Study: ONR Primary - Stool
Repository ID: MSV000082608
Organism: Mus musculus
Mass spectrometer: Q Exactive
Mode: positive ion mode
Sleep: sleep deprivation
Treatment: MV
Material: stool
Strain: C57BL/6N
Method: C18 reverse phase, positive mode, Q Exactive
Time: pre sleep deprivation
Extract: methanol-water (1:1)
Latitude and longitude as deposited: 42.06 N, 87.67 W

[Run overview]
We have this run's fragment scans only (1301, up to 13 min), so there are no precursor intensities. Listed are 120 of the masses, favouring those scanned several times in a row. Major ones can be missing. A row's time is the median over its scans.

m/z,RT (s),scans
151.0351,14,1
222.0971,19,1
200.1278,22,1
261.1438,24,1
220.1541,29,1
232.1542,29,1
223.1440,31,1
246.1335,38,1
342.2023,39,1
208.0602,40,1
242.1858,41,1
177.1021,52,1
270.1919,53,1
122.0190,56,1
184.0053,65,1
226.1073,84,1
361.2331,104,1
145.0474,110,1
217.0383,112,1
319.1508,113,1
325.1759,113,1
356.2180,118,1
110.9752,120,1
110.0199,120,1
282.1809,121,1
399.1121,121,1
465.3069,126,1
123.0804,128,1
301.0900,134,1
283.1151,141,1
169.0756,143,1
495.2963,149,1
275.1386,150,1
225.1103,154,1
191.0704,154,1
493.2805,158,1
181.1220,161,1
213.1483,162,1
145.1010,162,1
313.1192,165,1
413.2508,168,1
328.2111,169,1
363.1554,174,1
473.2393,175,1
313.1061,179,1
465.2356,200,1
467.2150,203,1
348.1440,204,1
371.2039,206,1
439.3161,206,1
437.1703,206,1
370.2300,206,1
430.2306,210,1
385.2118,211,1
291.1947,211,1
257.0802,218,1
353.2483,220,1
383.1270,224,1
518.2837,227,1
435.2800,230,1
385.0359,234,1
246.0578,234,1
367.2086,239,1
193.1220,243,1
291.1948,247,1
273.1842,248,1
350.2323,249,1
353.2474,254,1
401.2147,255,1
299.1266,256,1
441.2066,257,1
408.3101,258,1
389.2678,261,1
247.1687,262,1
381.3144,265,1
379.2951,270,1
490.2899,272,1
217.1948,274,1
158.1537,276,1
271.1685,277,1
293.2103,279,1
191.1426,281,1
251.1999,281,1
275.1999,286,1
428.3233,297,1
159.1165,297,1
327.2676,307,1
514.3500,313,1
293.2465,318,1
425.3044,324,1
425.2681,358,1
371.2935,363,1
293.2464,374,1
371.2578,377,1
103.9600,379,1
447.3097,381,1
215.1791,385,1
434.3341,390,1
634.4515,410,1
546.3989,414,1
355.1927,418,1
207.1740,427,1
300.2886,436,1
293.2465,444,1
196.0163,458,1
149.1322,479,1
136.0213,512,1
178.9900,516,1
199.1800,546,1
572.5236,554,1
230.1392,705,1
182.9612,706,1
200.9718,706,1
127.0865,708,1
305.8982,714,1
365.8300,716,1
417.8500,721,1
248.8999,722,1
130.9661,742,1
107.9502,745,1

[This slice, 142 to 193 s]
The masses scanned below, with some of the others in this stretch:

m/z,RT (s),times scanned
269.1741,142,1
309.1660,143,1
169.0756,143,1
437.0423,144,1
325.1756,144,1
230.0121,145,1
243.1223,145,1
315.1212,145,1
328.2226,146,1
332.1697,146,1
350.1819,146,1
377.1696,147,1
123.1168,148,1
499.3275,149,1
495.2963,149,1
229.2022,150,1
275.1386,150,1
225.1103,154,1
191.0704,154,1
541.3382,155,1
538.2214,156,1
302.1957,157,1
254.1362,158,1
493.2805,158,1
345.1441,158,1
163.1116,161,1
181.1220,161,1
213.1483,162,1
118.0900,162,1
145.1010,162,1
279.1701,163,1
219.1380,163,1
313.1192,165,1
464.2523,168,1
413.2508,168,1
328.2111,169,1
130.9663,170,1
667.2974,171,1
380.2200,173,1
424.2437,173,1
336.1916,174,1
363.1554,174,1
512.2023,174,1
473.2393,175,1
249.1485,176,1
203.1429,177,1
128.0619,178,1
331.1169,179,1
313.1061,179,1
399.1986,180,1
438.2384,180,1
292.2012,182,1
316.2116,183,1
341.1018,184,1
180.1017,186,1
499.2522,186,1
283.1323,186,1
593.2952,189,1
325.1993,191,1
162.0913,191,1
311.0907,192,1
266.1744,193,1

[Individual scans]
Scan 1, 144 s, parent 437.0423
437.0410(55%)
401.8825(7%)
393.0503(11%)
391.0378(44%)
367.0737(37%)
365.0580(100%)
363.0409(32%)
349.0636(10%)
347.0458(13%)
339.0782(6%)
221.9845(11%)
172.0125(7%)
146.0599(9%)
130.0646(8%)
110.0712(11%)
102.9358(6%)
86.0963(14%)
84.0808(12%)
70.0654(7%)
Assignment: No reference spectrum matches. Formula: undetermined. Neutral losses: CH2O2 to 391.0378, C2H2O3 to 363.0409. Small ions: 130.0646 C9H8N+, 110.0712 C5H8N3+, 86.0963 C5H12N+, 84.0808 C5H10N+, 70.0654 C4H8N+.

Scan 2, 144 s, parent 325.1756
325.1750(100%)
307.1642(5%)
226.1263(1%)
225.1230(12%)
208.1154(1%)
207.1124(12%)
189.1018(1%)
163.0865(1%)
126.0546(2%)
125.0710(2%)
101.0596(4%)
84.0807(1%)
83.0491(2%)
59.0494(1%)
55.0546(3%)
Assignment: Best ion formula, uncertain: C16H25N2O5+. A better scan would help confirm this. (p = 0.78).
Peak assignments: 55.0546 C4H7+; 59.0494 C3H7O+; 83.0491 C5H7O+; 84.0807 C5H10N+; 101.0596 C5H9O2+; 125.0710 C6H9N2O+; 126.0546 C6H8NO2+; 163.0865 C9H11N2O+; 189.1018 C11H13N2O+; 207.1124 C11H15N2O2+; 225.1230 C11H17N2O3+; 307.1642 C16H23N2O4+ loss of H2O; 325.1750 C16H25N2O5+ (precursor)

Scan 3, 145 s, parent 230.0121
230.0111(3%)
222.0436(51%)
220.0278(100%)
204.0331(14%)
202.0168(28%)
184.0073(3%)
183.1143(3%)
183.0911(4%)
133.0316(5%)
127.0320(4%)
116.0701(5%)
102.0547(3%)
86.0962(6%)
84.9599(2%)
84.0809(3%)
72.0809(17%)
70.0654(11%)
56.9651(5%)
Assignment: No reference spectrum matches. Formula: undetermined. Neutral losses: CO to 202.0168.

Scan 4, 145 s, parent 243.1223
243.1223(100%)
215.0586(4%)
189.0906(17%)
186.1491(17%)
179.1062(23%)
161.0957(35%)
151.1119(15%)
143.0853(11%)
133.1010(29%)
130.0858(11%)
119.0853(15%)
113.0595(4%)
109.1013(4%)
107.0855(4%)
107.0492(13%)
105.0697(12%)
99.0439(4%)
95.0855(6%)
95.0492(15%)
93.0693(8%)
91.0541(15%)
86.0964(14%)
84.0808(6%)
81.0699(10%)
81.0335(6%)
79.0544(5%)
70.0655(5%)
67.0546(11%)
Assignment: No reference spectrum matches. Formula: undetermined. Neutral losses: 3 H2O to 189.0906, CH2O2 + H2O to 179.1062, C6H10O5 to 81.0699. Small ions: 151.1119 C10H15O+, 133.1010 C10H13+, 119.0853 C9H11+, 113.0595 C6H9O2+, 109.1013 C8H13+, 107.0855 C8H11+, 107.0492 C7H7O+, 105.0697 C8H9+, 99.0439 C5H7O2+, 95.0855 C7H11+, 95.0492 C6H7O+, 93.0693 C7H9+, 91.0541 C7H7+, 86.0964 C5H12N+, 84.0808 C5H10N+, 81.0699 C6H9+, 81.0335 C5H5O+, 79.0544 C6H7+, 70.0655 C4H8N+, 67.0546 C5H7+. Often a marker: 91.0541 (benzyl or tropylium), 86.0964 (leucine or isoleucine immonium), 84.0808 (lysine or pipecolate immonium); isomers are possible.

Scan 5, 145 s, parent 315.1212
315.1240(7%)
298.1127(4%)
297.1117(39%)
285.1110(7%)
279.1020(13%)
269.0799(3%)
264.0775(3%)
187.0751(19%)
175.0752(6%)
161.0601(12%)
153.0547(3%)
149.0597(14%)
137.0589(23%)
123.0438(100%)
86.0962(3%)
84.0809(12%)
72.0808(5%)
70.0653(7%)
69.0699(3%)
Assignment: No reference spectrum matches. Formula: undetermined. Neutral losses: H2O to 297.1117. Small ions: 123.0438 C7H7O2+, 84.0809 C5H10N+, 70.0653 C4H8N+.

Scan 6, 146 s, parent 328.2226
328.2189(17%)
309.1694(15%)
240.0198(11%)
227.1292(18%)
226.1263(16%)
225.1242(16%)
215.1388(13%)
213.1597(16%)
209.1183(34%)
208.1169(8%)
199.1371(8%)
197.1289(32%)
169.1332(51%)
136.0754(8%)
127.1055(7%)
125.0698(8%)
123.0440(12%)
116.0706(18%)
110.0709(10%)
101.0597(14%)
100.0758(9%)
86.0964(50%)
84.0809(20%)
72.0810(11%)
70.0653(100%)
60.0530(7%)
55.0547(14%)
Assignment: C16H30N3O4+; most likely C16H29N3O4 as [M+H]+. No structure assigned. (p = 0.98).
Candidates for C16H29N3O4 [M+H]+, with the chance of each: Diprotin B, CC(C)CC(NC(=O)C1CCCN1C(=O)C(N)C(C)C)C(=O)O, p=0.07; CCC(C)C(NC(=O)C1CCCN1C(=O)C(N)C(C)C)C(=O)O, p=0.04; not listed, p=0.89
Peak assignments: 55.0547 C4H7+; 70.0653 C4H8N+; 72.0810 C4H10N+; 84.0809 C5H10N+; 86.0964 C5H12N+; 100.0758 C5H10NO+; 101.0597 C5H9O2+; 110.0709 C5H8N3+; 116.0706 C5H10NO2+; 123.0440 C7H7O2+; 136.0754 C8H10NO+; 169.1332 C9H17N2O+; 197.1289 C10H17N2O2+; 213.1597 C11H21N2O2+; 215.1388 C10H19N2O3+; 227.1292 C15H17NO+•; 328.2189 C16H30N3O4+ (precursor)

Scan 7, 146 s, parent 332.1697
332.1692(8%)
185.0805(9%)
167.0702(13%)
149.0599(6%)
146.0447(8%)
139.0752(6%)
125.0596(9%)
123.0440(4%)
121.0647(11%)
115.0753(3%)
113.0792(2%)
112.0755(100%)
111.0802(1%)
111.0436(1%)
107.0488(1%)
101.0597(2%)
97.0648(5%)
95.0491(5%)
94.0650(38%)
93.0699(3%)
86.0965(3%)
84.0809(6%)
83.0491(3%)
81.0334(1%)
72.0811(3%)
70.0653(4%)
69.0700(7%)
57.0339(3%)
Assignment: Best ion formula, uncertain: C15H26NO7+. (p = 0.68).
Peak assignments: 69.0700 C5H9+; 84.0809 C5H10N+; 94.0650 C6H8N+; 95.0491 C6H7O+; 97.0648 C6H9O+; 112.0755 C6H10NO+; 121.0647 C8H9O+; 125.0596 C7H9O2+; 139.0752 C8H11O2+; 146.0447 C5H8NO4+; 149.0599 C9H9O2+; 167.0702 C9H11O3+; 185.0805 C9H13O4+; 332.1692 C15H26NO7+ (precursor)

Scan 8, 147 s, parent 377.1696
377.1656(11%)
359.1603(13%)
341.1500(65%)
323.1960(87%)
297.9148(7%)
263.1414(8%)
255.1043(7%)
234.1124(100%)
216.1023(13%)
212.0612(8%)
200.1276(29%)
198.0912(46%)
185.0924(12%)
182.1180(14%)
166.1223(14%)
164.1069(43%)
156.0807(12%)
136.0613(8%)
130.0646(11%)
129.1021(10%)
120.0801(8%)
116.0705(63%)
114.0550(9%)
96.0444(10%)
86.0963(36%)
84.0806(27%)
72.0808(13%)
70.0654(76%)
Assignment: C19H25N2O6+; most likely C19H24N2O6 as [M+H]+. No structure assigned. (p = 0.92). Likely class: Carboxylic acids and derivatives.
Peak assignments: 70.0654 C4H8N+; 72.0808 C4H10N+; 84.0806 C5H10N+; 86.0963 C5H12N+; 96.0444 C5H6NO+; 114.0550 C5H8NO2+; 116.0705 C5H10NO2+; 120.0801 C8H10N+; 129.1021 C6H13N2O+; 130.0646 C9H8N+; 156.0807 C11H10N+; 164.1069 C10H14NO+; 166.1223 C10H16NO+; 182.1180 C10H16NO2+; 185.0924 C8H13N2O3+; 198.0912 C13H12NO+; 200.1276 C10H18NO3+; 216.1023 C13H14NO2+; 234.1124 C13H16NO3+; 341.1500 C19H21N2O4+ loss of 2 H2O; 359.1603 C19H23N2O5+ loss of H2O

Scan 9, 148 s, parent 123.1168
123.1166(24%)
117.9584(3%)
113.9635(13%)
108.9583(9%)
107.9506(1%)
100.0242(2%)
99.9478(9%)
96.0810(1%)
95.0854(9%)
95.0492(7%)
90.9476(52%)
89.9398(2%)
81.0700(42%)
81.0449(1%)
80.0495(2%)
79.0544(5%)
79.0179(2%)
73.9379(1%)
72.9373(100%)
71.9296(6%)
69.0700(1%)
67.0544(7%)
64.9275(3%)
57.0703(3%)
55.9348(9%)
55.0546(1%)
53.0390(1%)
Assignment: The ion is C9H15+. A better scan would help confirm this. Much of the strong signal is not assigned to this ion.

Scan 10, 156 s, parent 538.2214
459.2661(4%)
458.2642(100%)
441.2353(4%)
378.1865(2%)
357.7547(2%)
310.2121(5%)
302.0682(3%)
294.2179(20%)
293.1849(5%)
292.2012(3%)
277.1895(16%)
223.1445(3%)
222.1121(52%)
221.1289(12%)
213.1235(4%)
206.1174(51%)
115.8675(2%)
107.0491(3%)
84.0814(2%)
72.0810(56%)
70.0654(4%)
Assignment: C25H36N3O8S+; most likely C25H35N3O8S as [M+H]+. No structure assigned. (p = 0.93).
Peak assignments: 70.0654 C4H8N+; 72.0810 C4H10N+; 206.1174 C12H16NO2+; 221.1289 C12H17N2O2+; 222.1121 C12H16NO3+; 277.1895 C16H25N2O2+; 293.1849 C16H25N2O3+; 294.2179 C16H28N3O2+; 310.2121 C16H28N3O3+; 458.2642 C25H36N3O5+ loss of SO3

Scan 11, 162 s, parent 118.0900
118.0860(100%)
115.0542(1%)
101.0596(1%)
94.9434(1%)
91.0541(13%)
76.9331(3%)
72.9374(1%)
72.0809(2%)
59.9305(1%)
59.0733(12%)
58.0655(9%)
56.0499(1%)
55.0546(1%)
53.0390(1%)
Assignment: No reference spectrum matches. Formula: undetermined.

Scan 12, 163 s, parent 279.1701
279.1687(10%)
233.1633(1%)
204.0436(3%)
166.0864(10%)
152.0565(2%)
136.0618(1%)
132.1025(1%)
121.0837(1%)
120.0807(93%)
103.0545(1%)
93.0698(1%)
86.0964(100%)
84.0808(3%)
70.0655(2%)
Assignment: Neutral formula C15H22N2O3 ([M+H]+); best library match H-Leu-Phe-OH, SMILES CC(C)CC(N)C(=O)NC(Cc1ccccc1)C(=O)O. Stereochemistry is not determined. (Organic acids and derivatives / Carboxylic acids and derivatives).
Peak assignments: 84.0808 C5H10N+; 86.0964 C5H12N+; 103.0545 C8H7+; 120.0807 C8H10N+; 166.0864 C9H12NO2+; 279.1687 C15H23N2O3+ (precursor)

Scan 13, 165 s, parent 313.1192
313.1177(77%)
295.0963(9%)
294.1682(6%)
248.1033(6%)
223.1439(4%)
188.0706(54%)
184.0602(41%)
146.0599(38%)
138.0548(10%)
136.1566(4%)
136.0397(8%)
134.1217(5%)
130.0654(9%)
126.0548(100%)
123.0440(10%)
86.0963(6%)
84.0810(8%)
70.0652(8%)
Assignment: C17H17N2O4+; most likely C17H16N2O4 as [M+H]+. No structure assigned. (p = 0.97).
Candidates for C17H16N2O4 [M+H]+, with the chance of each: Calipyridone C, Cc1cc(O)cc(=O)n1C(Cc1c[nH]c2ccccc12)C(=O)O, p=0.50; 2-(2,6-dihydroxyanilino)-3-(1H-indol-3-yl)propanoic acid, O=C(O)C(Cc1c[nH]c2ccccc12)Nc1c(O)cccc1O, p=0.03; not listed, p=0.47
Peak assignments: 70.0652 C4H8N+; 84.0810 C5H10N+; 123.0440 C7H7O2+; 126.0548 C6H8NO2+; 130.0654 C9H8N+; 136.0397 C7H6NO2+; 138.0548 C7H8NO2+; 146.0599 C9H8NO+; 184.0602 C8H10NO4+; 188.0706 C11H10NO2+; 313.1177 C17H17N2O4+ (precursor)

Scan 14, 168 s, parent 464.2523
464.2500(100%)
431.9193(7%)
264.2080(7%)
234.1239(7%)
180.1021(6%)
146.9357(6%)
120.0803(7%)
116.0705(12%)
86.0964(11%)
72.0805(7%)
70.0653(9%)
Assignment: C25H35N3NaO4+; most likely C25H35N3O4 as [M+Na]+. No structure assigned. (p = 0.89). Likely class: Phenols. Another ion of the same compound would help confirm this.
Peak assignments: 70.0653 C4H8N+; 72.0805 C4H10N+; 86.0964 C5H12N+; 116.0705 C5H10NO2+; 120.0803 C8H10N+; 180.1021 C10H14NO2+; 264.2080 C17H28O2+•; 464.2500 C25H35N3NaO4+ (precursor)

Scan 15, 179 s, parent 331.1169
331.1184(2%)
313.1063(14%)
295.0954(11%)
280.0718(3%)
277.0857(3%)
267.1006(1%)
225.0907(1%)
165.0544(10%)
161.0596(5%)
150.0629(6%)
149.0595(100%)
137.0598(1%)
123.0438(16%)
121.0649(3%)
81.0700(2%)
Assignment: C18H19O6+; most likely C18H18O6 as [M+H]+. No structure assigned. (p = 0.99). Likely class: Furanoid lignans.
Candidates for C18H18O6 [M+H]+, with the chance of each: 3,4-bis[(3,4-dihydroxyphenyl)methyl]oxolan-2-one, O=C1OCC(Cc2ccc(O)c(O)c2)C1Cc1ccc(O)c(O)c1, p=0.13; O=C1OCC(Cc2cc(O)cc(O)c2)C1Cc1cc(O)cc(O)c1 (in silico), p=0.06; not listed, p=0.81
Peak assignments: 123.0438 C7H7O2+; 149.0595 C9H9O2+; 161.0596 C10H9O2+; 165.0544 C9H9O3+; 295.0954 C18H15O4+ loss of 2 H2O; 313.1063 C18H17O5+ loss of H2O; 331.1184 C18H19O6+ (precursor)

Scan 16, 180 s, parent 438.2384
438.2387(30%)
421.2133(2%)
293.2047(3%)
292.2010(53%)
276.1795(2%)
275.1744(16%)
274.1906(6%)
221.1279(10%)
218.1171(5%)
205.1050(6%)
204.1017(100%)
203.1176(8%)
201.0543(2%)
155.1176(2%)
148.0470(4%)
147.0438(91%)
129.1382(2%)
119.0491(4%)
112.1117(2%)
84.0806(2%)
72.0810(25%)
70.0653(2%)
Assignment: Putatively Dicoumaroyl Spermidine (C25H31N3O4, [M+H]+): C(CCNCCCNC(=O)C=Cc1ccc(O)cc1)CNC(=O)C=Cc1ccc(O)cc1. Class: Benzenoids / Benzene and substituted derivatives.
Peak assignments: 72.0810 C4H10N+; 119.0491 C8H7O+ from *C=Cc1ccc(O)cc1; 129.1382 C7H17N2+; 147.0438 C9H7O2+ coumaroyl acylium; 203.1176 C12H15N2O+; 204.1017 C12H14NO2+ from *CCCNC(=O)C=Cc1ccc(O)cc1; 221.1279 C12H17N2O2+ from *NCCCNC(=O)C=Cc1ccc(O)cc1; 274.1906 C16H24N3O+; 275.1744 C16H23N2O2+; 292.2010 C16H26N3O2+; 421.2133 C25H29N2O4+ loss of NH3; 438.2387 C25H32N3O4+ (precursor)

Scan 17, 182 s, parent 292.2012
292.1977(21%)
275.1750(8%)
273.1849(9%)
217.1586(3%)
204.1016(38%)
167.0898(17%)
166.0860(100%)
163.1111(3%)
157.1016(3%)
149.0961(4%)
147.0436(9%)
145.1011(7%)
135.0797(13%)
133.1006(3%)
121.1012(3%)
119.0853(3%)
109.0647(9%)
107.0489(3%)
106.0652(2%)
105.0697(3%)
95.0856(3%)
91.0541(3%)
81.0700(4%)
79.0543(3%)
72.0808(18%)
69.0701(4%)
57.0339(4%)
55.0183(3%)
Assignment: The ion is C16H26N3O2+. (p = 0.99).
Peak assignments: 69.0701 C5H9+; 72.0808 C4H10N+; 81.0700 C6H9+; 109.0647 C7H9O+; 135.0797 C9H11O+; 145.1011 C11H13+; 147.0436 C9H7O2+; 166.0860 C9H12NO2+; 204.1016 C12H14NO2+ loss of C4H12N2; 275.1750 C16H23N2O2+ loss of NH3

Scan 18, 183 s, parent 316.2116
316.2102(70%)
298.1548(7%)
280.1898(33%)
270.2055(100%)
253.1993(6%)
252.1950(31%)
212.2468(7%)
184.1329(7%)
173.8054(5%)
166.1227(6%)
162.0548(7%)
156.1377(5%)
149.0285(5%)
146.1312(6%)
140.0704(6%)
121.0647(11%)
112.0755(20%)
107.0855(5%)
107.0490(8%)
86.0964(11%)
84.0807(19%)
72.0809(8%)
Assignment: C16H30NO5+; most likely C16H29NO5 as [M+H]+. No structure assigned. (p = 0.93). Likely class: Carboxylic acids and derivatives.
Peak assignments: 72.0809 C4H10N+; 84.0807 C5H10N+; 86.0964 C5H12N+; 107.0490 C7H7O+; 107.0855 C8H11+; 112.0755 C6H10NO+; 121.0647 C8H9O+; 140.0704 C7H10NO2+; 156.1377 C9H18NO+; 162.0548 C9H8NO2+; 166.1227 C10H16NO+; 184.1329 C10H18NO2+; 252.1950 C15H26NO2+ loss of CH2O2 + H2O; 270.2055 C15H28NO3+ loss of CH2O2; 280.1898 C16H26NO3+ loss of 2 H2O; 316.2102 C16H30NO5+ (precursor)

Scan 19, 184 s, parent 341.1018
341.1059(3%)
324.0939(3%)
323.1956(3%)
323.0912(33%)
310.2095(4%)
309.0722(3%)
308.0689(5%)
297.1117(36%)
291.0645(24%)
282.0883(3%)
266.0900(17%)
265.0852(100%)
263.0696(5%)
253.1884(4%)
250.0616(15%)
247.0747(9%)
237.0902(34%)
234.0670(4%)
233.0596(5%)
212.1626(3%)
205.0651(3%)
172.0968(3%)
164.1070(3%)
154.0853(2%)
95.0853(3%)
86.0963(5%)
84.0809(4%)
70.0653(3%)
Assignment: C19H17O6+; most likely C19H16O6 as [M+H]+. No structure assigned. (p = 0.96).
Peak assignments: 233.0596 C16H9O2+; 237.0902 C16H13O2+; 247.0747 C17H11O2+ loss of C2H6O4; 250.0616 C16H10O3+•; 263.0696 C17H11O3+ loss of C2H6O3; 265.0852 C17H13O3+ loss of C2H4O3; 291.0645 C18H11O4+; 297.1117 C18H17O4+ loss of CO2; 323.0912 C19H15O5+ loss of H2O

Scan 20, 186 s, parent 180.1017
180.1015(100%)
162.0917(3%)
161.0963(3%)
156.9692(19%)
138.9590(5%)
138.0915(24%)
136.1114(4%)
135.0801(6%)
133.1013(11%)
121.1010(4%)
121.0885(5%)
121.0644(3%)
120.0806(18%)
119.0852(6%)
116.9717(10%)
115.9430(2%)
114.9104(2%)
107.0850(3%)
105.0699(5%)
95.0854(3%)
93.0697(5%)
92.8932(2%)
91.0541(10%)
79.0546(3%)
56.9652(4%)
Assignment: The ion is C10H14NO2+. (p = 0.90).
Peak assignments: 79.0546 C6H7+; 91.0541 C7H7+ loss of C3H7NO2; 93.0697 C7H9+ loss of C3H5NO2; 95.0854 C7H11+ loss of C3H3NO2; 105.0699 C8H9+ loss of C2H5NO2; 107.0850 C8H11+ loss of C2H3NO2; 119.0852 C9H11+ loss of CH3NO2; 120.0806 C8H10N+ loss of C2H4O2; 121.0644 C8H9O+ loss of C2H5NO; 121.0885 C8H11N+•; 121.1010 C9H13+ loss of CHNO2; 135.0801 C9H11O+ loss of CH3NO; 136.1114 C9H14N+ loss of CO2; 138.0915 C8H12NO+ loss of C2H2O; 162.0917 C10H12NO+ loss of H2O; 180.1015 C10H14NO2+ (precursor)

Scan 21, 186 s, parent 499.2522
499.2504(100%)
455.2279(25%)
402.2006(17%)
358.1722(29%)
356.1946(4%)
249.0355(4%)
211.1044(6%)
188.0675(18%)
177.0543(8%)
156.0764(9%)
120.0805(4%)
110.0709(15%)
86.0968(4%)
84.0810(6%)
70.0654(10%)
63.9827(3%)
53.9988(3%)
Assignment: C24H36N4NaO6+; most likely C24H36N4O6 as [M+Na]+. No structure assigned. (p = 0.95).
Candidates for C24H36N4O6 [M+Na]+, with the chance of each: CCC(C)C(N)C(=O)NC(C(=O)NC(Cc1ccccc1)C(=O)N1CCCC1C(=O)O)C(C)O (in silico), p=0.10; CCC(C)C(NC(=O)C(N)C(C)O)C(=O)NC(Cc1ccccc1)C(=O)N1CCCC1C(=O)O (in silico), p=0.04; not listed, p=0.86
Peak assignments: 70.0654 C4H8N+; 84.0810 C5H10N+; 86.0968 C5H12N+; 110.0709 C5H8N3+; 120.0805 C8H10N+; 156.0764 C6H10N3O2+; 177.0543 C10H9O3+; 188.0675 C9H11NNaO2+; 356.1946 C18H27N3NaO3+; 358.1722 C17H25N3NaO4+; 499.2504 C24H36N4NaO6+ (precursor)

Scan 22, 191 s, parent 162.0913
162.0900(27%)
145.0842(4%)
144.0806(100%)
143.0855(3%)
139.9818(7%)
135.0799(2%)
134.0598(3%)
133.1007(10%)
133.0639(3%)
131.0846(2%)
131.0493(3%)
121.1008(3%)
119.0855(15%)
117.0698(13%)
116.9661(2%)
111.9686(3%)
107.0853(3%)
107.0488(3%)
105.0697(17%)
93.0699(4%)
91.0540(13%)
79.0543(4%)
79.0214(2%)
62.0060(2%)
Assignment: C10H12NO+; most likely C10H11NO as [M+H]+. No structure assigned. (p = 0.96).
Candidates for C10H11NO [M+H]+, with the chance of each: Indole-3-ethanol, OCCc1c[nH]c2ccccc12, p=0.37; not listed, p=0.63
Peak assignments: 91.0540 C7H7+ loss of C3H5NO; 105.0697 C8H9+ loss of C2H3NO; 117.0698 C9H9+ loss of CH3NO; 119.0855 C9H11+ loss of HNCO; 144.0806 C10H10N+ loss of H2O; 162.0900 C10H12NO+ (precursor)

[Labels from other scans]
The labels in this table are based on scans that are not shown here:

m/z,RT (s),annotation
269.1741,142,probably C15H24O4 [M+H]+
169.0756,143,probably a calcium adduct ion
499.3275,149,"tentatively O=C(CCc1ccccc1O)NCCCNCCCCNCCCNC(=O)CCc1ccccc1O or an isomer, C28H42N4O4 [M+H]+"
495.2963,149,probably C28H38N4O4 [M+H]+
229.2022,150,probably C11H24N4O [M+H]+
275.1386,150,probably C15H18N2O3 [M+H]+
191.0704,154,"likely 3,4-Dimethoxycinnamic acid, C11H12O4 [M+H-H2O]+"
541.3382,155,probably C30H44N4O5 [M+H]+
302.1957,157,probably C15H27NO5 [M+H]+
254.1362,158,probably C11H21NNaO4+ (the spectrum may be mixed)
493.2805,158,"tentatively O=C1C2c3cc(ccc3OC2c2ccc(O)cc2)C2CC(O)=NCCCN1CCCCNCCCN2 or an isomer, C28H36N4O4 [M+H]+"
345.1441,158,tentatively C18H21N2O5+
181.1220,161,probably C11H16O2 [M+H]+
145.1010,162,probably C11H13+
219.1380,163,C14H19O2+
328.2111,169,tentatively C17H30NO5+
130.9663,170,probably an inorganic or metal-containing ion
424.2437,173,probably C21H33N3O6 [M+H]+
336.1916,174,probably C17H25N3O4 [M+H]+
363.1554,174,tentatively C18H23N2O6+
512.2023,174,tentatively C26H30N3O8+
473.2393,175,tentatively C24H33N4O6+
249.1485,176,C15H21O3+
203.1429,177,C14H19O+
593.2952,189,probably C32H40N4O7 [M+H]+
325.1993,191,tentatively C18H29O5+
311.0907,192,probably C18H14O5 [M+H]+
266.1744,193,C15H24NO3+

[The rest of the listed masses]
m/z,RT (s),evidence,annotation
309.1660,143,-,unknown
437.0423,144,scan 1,unknown
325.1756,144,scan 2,tentatively C16H25N2O5+
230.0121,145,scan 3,unknown
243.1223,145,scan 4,unknown
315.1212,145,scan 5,unknown
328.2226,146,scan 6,probably C16H29N3O4 [M+H]+
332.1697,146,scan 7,tentatively C15H26NO7+
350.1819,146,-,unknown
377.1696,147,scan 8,probably C19H24N2O6 [M+H]+
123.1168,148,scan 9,probably C9H15+ (the spectrum may be mixed)
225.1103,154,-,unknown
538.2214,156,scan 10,probably C25H35N3O8S [M+H]+
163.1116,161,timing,probably [M+H-H2O]+ of the molecule that gives 181.1220 (C11H16O2)
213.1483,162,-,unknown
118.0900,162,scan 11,unknown
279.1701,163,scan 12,"putatively H-Leu-Phe-OH or an isomer, C15H22N2O3 [M+H]+"
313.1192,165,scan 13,probably C17H16N2O4 [M+H]+
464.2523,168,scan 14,probably C25H35N3O4 [M+Na]+
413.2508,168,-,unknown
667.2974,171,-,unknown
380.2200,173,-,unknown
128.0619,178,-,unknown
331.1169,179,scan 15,probably C18H18O6 [M+H]+
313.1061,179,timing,probably [M+H-H2O]+ of the molecule that gives 331.1169 (C18H18O6)
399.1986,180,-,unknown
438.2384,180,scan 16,"putatively Dicoumaroyl Spermidine, C25H31N3O4 [M+H]+"
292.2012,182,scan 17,C16H26N3O2+
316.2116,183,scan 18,probably C16H29NO5 [M+H]+
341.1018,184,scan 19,probably C19H16O6 [M+H]+
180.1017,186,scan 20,C10H14NO2+
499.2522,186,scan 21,probably C24H36N4O6 [M+Na]+
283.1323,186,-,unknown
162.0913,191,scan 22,probably C10H11NO [M+H]+

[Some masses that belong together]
- At 161 s, 2 masses probably come from one molecule, C11H16O2: 181.1220 [M+H]+ and 163.1116 [M+H-H2O]+.
- At 179 s, 2 masses probably come from one molecule, C18H18O6: 331.1169 [M+H]+ and 313.1061 [M+H-H2O]+.